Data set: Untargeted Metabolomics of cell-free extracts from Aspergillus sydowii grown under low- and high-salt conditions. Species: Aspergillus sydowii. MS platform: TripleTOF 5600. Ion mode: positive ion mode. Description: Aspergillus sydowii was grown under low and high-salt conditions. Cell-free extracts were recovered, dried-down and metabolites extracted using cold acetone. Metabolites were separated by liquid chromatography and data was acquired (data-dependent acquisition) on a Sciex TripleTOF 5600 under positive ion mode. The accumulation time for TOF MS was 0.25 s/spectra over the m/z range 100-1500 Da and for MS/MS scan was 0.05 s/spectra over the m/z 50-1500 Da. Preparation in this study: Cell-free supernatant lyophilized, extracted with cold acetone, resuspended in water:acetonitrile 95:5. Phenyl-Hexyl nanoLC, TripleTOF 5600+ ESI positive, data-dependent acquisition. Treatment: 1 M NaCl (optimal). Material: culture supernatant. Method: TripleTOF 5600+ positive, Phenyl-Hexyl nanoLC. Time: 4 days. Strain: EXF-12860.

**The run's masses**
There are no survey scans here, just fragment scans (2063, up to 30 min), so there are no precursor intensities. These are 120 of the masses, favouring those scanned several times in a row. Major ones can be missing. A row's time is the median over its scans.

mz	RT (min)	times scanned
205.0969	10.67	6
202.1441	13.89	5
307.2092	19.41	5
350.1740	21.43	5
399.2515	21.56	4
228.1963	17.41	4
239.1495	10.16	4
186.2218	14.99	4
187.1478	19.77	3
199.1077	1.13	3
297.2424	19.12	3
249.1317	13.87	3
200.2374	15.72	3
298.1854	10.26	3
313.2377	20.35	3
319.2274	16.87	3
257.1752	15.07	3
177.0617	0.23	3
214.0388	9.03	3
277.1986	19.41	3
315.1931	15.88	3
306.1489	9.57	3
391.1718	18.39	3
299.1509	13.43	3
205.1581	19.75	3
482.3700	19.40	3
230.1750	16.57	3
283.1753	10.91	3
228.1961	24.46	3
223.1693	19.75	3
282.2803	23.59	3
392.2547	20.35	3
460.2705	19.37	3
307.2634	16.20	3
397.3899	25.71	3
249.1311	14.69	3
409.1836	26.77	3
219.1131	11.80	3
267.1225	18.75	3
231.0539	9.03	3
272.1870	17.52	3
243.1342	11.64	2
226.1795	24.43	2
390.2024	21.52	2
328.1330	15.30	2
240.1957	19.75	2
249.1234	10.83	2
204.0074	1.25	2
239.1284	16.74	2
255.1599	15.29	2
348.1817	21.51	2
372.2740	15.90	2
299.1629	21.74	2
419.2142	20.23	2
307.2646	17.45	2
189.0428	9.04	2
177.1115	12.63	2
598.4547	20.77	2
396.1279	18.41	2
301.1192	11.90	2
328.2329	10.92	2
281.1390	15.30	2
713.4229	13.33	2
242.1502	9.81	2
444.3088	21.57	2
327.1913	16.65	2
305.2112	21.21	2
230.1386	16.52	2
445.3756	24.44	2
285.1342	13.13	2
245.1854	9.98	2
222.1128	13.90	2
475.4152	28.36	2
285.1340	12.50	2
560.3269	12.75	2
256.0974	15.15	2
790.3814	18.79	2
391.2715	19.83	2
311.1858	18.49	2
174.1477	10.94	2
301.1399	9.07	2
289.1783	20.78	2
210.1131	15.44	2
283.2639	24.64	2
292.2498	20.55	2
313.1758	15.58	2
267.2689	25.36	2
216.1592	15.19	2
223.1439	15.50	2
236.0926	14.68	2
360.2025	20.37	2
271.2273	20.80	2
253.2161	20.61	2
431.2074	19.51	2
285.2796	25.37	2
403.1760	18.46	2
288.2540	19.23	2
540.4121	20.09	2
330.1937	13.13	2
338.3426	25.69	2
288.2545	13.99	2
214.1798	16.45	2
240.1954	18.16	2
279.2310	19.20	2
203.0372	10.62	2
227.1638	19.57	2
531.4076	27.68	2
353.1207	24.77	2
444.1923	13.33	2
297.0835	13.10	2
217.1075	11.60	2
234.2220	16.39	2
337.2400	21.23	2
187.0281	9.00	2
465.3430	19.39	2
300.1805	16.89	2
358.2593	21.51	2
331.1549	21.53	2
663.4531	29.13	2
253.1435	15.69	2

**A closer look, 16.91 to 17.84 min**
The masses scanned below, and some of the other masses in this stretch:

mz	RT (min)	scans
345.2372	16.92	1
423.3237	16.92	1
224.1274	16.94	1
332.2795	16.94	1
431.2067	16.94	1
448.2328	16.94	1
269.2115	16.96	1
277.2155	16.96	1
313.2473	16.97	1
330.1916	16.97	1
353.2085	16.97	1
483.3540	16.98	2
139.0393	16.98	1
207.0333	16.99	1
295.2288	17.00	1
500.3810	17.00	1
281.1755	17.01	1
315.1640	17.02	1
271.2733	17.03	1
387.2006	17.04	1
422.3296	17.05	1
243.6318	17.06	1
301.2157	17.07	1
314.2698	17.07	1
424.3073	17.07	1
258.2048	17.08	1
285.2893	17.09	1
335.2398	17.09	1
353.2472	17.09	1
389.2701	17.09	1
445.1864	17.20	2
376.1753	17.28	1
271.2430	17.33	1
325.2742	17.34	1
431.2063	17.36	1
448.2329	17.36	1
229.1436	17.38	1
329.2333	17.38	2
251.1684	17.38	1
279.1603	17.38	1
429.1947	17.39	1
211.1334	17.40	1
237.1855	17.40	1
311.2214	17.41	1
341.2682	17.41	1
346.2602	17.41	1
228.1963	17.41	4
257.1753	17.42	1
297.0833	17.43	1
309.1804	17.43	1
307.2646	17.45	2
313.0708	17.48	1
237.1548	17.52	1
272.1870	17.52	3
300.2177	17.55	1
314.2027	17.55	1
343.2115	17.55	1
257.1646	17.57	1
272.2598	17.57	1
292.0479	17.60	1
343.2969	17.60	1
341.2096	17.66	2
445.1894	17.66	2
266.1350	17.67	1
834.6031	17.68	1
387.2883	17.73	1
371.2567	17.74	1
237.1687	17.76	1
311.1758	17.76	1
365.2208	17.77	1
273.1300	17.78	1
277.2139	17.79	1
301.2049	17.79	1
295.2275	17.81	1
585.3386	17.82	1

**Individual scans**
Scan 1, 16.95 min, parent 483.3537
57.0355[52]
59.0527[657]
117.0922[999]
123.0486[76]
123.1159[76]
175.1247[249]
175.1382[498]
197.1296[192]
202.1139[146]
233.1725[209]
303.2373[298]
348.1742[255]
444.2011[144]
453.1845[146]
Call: [M+H]+ of C24H50O9, probably PPG (8), CC(O)COC(C)COC(C)COC(C)COC(C)COC(C)COC(C)COC(C)CO.

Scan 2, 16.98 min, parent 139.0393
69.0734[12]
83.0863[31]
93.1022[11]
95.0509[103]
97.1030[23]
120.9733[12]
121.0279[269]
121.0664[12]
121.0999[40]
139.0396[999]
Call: Likely formula C7H6O3 ([M+H]+, ion C7H7O3+). This scan alone may not settle the call. (p = 0.79).
Peaks:
- m/z 121.0279 C7H5O2+
- m/z 139.0396 C7H7O3+ precursor

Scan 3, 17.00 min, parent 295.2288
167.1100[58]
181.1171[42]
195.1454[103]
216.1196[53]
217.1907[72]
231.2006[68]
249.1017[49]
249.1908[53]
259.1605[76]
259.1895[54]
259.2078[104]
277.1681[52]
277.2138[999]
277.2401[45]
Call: Likely formula C18H30O3 ([M+H]+, ion C18H31O3+).

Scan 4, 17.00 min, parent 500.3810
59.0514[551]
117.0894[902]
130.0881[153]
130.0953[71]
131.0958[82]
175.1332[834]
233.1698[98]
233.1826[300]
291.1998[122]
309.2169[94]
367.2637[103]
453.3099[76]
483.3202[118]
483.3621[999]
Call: Appears at about the same time as scan 1, and the two masses fit one molecule, C24H50O9, as [M+H]+ there and [M+NH4]+ here. The ion is then C24H54NO9+.

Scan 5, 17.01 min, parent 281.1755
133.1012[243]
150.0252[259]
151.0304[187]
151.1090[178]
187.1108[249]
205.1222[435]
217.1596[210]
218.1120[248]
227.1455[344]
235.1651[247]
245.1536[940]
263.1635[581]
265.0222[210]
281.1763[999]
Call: The ion is C16H25O4+.

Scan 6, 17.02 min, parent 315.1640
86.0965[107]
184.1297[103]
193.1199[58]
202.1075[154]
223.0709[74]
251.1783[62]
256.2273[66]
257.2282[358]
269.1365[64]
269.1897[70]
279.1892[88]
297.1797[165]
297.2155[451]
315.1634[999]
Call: Best ion formula, uncertain: C19H24ClN2+.

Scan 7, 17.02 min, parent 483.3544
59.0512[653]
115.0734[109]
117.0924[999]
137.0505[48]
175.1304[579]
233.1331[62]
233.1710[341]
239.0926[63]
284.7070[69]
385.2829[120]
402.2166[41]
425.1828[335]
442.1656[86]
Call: The ion is C24H51O9+. This scan alone may not settle the call.

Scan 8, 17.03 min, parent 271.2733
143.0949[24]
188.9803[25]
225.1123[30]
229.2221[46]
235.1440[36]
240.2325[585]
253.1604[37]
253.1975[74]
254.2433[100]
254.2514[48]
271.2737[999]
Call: Best ion formula, uncertain: C16H35N2O+. This spectrum alone may not be enough to confirm it. (p = 0.64).
Chance of each structure for C16H34N2O [M+H]+:
- 8% N-(3-aminopropyl)-N-methyldodecanamide, CCCCCCCCCCCC(=O)N(C)CCCN
- 5% N-[3-(methylamino)propyl]dodecanamide, CCCCCCCCCCCC(=O)NCCCNC
- 87% none of these
Peaks:
- m/z 240.2325 C15H30NO+
- m/z 271.2737 C16H35N2O+ precursor

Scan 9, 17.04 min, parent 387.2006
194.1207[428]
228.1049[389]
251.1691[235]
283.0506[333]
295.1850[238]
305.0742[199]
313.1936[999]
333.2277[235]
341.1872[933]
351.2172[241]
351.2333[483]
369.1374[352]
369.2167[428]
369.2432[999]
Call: Best ion formula, uncertain: C19H31O8+. This spectrum alone may not be enough to confirm it. Much of the strong signal is not assigned to this ion.

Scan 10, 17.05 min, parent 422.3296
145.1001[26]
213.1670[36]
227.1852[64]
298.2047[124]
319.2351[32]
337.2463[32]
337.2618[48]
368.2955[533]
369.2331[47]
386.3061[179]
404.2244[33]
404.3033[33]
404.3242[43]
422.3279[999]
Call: Best ion formula, uncertain: C25H44NO4+. (p = 0.80). Class: Steroids and steroid derivatives.
Peaks:
- m/z 145.1001 C11H13+
- m/z 368.2955 C25H38NO+
- m/z 386.3061 C25H40NO2+
- m/z 422.3279 C25H44NO4+ precursor

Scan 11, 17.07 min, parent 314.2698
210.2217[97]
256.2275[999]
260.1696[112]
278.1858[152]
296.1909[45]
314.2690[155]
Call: Ranked ion formulas (unconfirmed): C18H36NO3+, score 0.59. If right, neutral C18H35NO3, [M+H]+. Assuming C18H36NO3+: assigned product ions: 256.2275 C15H30NO2+, 210.2217 C14H28N+.

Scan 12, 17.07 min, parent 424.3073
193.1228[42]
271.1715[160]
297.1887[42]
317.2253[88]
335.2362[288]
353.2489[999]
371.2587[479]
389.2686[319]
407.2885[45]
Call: Tentatively 7-Ketodeoxycholic acid, CC(CCC(=O)O)C1CCC2C3C(=O)CC4CC(O)CCC4(C)C3CC(O)C12C (C24H38O5, [M+NH4]+). (p = 0.63). Class: Steroids and steroid derivatives.
Chance of each structure for C24H38O5 [M+NH4]+:
- 63% 7-Ketodeoxycholic acid, CC(CCC(=O)O)C1CCC2C3C(=O)CC4CC(O)CCC4(C)C3CC(O)C12C
- 37% none of these
Peaks:
- m/z 193.1228 C12H17O2+
- m/z 335.2362 C24H31O+
- m/z 353.2489 C24H33O2+
- m/z 371.2587 C24H35O3+
- m/z 389.2686 C24H37O4+

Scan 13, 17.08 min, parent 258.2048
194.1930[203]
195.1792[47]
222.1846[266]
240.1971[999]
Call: The ion is C14H28NO3+. This ion alone may not settle the call. (p = 0.97).
Peaks:
- m/z 222.1846 C14H24NO+
- m/z 240.1971 C14H26NO2+

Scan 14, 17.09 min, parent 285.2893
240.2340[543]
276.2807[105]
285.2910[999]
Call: Tentatively N-[3-(Dimethylamino)propyl]dodecanamide, CCCCCCCCCCCC(=O)NCCCN(C)C or a related isomer (C17H36N2O, [M+H]+). (p = 0.51).
Peaks:
- m/z 240.2340 C15H30NO+
- m/z 285.2910 C17H37N2O+ precursor

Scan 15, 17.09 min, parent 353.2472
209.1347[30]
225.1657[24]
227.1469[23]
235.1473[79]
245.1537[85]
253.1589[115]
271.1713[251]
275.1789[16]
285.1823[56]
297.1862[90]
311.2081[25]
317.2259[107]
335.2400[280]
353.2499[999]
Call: The ion is C24H33O2+. (p = 0.99). Class: Steroids and steroid derivatives.
Peaks:
- m/z 225.1657 C17H21+
- m/z 235.1473 C18H19+
- m/z 245.1537 C16H21O2+
- m/z 253.1589 C18H21O+
- m/z 271.1713 C18H23O2+
- m/z 275.1789 C21H23+
- m/z 297.1862 C20H25O2+
- m/z 317.2259 C24H29+
- m/z 335.2400 C24H31O+
- m/z 353.2499 C24H33O2+ precursor

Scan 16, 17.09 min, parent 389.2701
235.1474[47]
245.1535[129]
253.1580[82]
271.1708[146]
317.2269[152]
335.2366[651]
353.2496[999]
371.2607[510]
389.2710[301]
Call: Comes out with scan 12, and together they fit one molecule, C24H38O5, as [M+NH4]+ there and [M+H-H2O]+ here. So this ion is probably C24H37O4+.
Peaks:
- m/z 245.1535 C16H21O2+
- m/z 271.1708 C18H23O2+
- m/z 317.2269 C24H29+
- m/z 335.2366 C24H31O+
- m/z 353.2496 C24H33O2+
- m/z 371.2607 C24H35O3+
- m/z 389.2710 C24H37O4+ precursor

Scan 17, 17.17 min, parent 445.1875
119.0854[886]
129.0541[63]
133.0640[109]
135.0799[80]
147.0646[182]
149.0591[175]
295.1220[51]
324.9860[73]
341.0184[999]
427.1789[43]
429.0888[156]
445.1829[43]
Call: Likely siloxane background ion. (p = 0.95)

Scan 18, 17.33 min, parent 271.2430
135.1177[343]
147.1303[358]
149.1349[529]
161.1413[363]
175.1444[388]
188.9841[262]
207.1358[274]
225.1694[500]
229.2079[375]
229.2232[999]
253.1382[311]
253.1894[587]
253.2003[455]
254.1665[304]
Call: Fragments with one fitting formula: 135.1177 C10H15+.

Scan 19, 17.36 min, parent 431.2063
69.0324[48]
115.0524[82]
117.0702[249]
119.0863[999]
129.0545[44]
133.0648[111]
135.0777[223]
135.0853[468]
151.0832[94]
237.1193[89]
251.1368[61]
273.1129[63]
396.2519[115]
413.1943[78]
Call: Best ion formula, uncertain: C24H31O7+. Possibly formed in the source. (p = 0.73).
Peaks:
- m/z 69.0324 C4H5O+
- m/z 117.0702 C9H9+
- m/z 119.0863 C9H11+
- m/z 129.0545 C6H9O3+
- m/z 133.0648 C9H9O+
- m/z 273.1129 C16H17O4+
- m/z 413.1943 C24H29O6+

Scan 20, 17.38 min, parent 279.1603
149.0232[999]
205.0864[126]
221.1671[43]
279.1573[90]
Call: Likely formula C16H22O4 ([M+H]+, ion C16H23O4+). (p = 0.97). Class: Benzene and substituted derivatives.
Peaks:
- m/z 149.0232 C8H5O3+
- m/z 205.0864 C12H13O3+
- m/z 279.1573 C16H23O4+ precursor

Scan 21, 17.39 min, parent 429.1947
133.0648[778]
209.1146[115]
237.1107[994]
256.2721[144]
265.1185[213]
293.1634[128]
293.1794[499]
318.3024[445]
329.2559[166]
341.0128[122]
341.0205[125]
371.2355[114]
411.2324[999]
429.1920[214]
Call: Best ion formula, uncertain: C24H29O7+. This scan alone may not settle the call.

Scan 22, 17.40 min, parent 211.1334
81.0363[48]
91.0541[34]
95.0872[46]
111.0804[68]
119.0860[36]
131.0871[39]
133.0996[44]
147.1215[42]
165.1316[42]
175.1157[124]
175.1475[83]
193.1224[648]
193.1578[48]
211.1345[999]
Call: Likely formula C12H18O3 ([M+H]+, ion C12H19O3+). (p = 0.71).
Peaks:
- m/z 91.0541 C7H7+
- m/z 111.0804 C7H11O+
- m/z 119.0860 C9H11+
- m/z 131.0871 C10H11+
- m/z 193.1224 C12H17O2+
- m/z 211.1345 C12H19O3+ precursor

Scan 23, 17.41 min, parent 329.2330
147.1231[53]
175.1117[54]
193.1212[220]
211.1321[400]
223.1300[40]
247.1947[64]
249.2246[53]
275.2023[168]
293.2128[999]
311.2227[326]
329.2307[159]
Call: Likely formula C18H32O5 ([M+H]+, ion C18H33O5+). (p = 0.85).
Peaks:
- m/z 175.1117 C12H15O+
- m/z 211.1321 C12H19O3+
- m/z 275.2023 C18H27O2+
- m/z 293.2128 C18H29O3+
- m/z 311.2227 C18H31O4+
- m/z 329.2307 C18H33O5+ precursor

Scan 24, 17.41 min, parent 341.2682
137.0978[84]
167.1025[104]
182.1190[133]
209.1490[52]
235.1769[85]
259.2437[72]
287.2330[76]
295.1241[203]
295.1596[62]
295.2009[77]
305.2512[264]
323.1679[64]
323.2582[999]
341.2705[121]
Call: Likely formula C20H36O4 ([M+H]+, ion C20H37O4+). (p = 0.81).
Peaks:
- m/z 259.2437 C19H31+
- m/z 323.2582 C20H35O3+
- m/z 341.2705 C20H37O4+ precursor

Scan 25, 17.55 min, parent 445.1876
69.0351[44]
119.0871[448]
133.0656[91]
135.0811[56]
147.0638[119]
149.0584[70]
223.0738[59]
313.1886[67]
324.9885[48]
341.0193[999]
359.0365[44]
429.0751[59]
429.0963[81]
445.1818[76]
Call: Likely siloxane background ion. (p = 0.95)

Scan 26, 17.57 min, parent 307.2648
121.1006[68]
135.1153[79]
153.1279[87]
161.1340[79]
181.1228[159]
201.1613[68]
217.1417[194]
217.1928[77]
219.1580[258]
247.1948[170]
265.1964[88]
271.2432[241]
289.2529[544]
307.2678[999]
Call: Losses from the precursor: H2O to 289.2529, 2 H2O to 271.2432. Fragments with one fitting formula: 161.1340 C12H17+.

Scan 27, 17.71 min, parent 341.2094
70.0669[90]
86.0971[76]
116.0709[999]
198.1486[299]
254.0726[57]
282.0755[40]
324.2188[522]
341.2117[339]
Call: Fragments with one fitting formula: 116.0709 C5H10NO2+, 86.0971 C5H12N+.

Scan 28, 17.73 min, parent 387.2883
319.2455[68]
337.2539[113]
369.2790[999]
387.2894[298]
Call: [M+H-2H2O]+ of C25H42O5; probably Cholic Acid, Methyl Ester, COC(=O)CCC(C)C1CCC2C3C(O)CC4CC(O)CCC4(C)C3CC(O)C12C or a near isomer. (p = 0.77). Class: Steroids and steroid derivatives.
Chance of each structure for C25H42O5 [M+H-2H2O]+:
- 47% Cholic Acid, Methyl Ester, COC(=O)CCC(C)C1CCC2C3C(O)CC4CC(O)CCC4(C)C3CC(O)C12C
- 5% Homocholic acid, CC(CCCC(=O)O)C1CCC2C3C(O)CC4CC(O)CCC4(C)C3CC(O)C12C
- 48% none of these
Peaks:
- m/z 337.2539 C24H33O+
- m/z 369.2790 C25H37O2+
- m/z 387.2894 C25H39O3+ precursor

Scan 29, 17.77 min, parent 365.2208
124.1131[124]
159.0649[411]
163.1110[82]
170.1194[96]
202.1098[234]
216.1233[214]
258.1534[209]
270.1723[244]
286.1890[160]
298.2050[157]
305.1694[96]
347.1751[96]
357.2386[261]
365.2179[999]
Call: Fragments with one fitting formula: 124.1131 C8H14N+.

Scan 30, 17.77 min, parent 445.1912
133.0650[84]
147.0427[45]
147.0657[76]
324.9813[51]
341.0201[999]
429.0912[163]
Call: Likely siloxane background ion. (p = 0.95)

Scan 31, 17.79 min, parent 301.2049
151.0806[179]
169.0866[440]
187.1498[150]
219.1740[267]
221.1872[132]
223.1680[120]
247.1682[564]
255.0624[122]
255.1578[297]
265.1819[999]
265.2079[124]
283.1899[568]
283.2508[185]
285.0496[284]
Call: Unassigned.

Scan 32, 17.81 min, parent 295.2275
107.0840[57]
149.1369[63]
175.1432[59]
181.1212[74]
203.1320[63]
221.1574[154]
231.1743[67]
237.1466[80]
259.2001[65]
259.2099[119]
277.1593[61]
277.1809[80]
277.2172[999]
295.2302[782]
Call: Losses from the precursor: H2O to 277.2172. Ranked ion formulas (unconfirmed): C18H31O3+, score 0.93. If right, neutral C18H30O3, [M+H]+. Assuming C18H31O3+: fragment formulas: 277.2172 C18H29O2+, 231.1743 C16H23O+, 181.1212 C11H17O2+.

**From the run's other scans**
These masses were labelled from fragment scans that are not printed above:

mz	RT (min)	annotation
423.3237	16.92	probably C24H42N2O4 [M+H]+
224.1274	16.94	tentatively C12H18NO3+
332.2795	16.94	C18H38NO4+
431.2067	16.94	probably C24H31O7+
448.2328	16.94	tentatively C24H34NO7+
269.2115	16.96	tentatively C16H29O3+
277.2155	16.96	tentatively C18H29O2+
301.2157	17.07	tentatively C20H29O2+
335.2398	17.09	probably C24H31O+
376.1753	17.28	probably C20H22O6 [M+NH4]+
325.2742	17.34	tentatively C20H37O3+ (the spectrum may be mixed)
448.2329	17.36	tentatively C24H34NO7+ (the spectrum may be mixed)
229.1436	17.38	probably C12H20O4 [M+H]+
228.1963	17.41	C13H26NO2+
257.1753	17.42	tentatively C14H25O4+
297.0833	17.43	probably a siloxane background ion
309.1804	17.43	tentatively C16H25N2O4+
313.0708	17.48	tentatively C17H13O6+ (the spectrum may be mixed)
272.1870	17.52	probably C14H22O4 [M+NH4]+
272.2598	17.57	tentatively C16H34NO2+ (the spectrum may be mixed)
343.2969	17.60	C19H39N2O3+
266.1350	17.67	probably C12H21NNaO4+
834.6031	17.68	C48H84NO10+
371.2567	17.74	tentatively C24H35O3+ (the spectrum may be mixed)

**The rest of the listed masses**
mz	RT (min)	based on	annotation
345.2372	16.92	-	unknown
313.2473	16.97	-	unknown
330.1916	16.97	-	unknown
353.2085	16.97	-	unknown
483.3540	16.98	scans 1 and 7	likely PPG (8), C24H50O9 [M+H]+, usually a lab contaminant
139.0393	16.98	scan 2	probably C7H6O3 [M+H]+
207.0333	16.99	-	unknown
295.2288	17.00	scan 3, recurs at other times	probably C18H30O3 [M+H]+ (perhaps background, or a peak's tail)
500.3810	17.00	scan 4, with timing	probably [M+NH4]+ of the molecule that gives 483.3540 (likely PPG (8)), usually a lab contaminant
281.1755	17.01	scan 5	probably C16H25O4+
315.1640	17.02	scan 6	tentatively C19H24ClN2+
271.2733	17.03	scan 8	tentatively C16H35N2O+
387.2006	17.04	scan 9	tentatively C19H31O8+ (the spectrum may be mixed)
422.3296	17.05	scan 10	tentatively C25H44NO4+
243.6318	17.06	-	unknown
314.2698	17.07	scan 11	unknown
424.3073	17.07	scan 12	tentatively 7-Ketodeoxycholic acid, C24H38O5 [M+NH4]+
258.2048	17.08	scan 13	probably C14H28NO3+
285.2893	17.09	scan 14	tentatively N-[3-(Dimethylamino)propyl]dodecanamide or an isomer, C17H36N2O [M+H]+, usually a lab contaminant
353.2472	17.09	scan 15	C24H33O2+
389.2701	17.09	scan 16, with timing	probably [M+H-H2O]+ of the molecule that gives 424.3073 (tentatively 7-Ketodeoxycholic acid)
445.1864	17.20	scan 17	probably a siloxane background ion
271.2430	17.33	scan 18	unknown
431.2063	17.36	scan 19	tentatively C24H31O7+
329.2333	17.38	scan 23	probably C18H32O5 [M+H]+
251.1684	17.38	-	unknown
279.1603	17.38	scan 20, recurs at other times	probably C16H22O4 [M+H]+ (perhaps background, or a peak's tail)
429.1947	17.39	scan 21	tentatively C24H29O7+
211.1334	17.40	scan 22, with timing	probably [M+H-H2O]+ of the molecule that gives 229.1436 (C12H20O4)
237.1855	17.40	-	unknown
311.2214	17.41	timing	probably [M+H-H2O]+ of the molecule that gives 329.2333 (C18H32O5)
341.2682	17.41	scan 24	probably C20H36O4 [M+H]+
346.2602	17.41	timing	probably [M+NH4]+ of the molecule that gives 329.2333 (C18H32O5)
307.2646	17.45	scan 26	unknown
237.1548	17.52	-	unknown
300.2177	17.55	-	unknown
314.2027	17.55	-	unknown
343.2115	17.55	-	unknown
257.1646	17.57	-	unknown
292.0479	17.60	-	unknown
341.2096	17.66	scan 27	unknown
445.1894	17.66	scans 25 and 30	probably a siloxane background ion
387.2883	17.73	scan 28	likely Cholic Acid, Methyl Ester or an isomer, C25H42O5 [M+H-2H2O]+
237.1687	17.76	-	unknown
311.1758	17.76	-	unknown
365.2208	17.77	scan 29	unknown
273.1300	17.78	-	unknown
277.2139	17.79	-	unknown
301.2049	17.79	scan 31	unknown
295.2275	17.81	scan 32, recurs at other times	unknown (perhaps background, or a peak's tail)
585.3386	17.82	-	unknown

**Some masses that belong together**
- At 16.98 min, 2 masses probably come from one molecule, likely PPG (8) (C24H50O9), usually a lab contaminant: 483.3540 [M+H]+ and 500.3810 [M+NH4]+.
- At 17.07 min, 2 masses probably come from one molecule, tentatively 7-Ketodeoxycholic acid (C24H38O5): 424.3073 [M+NH4]+ and 389.2701 [M+H-H2O]+.
- At 17.38 min, 2 masses probably come from one molecule, C12H20O4: 229.1436 [M+H]+ and 211.1334 [M+H-H2O]+.
- At 17.38 min, 3 masses probably come from one molecule, C18H32O5: 329.2333 [M+H]+, 346.2602 [M+NH4]+ and 311.2214 [M+H-H2O]+.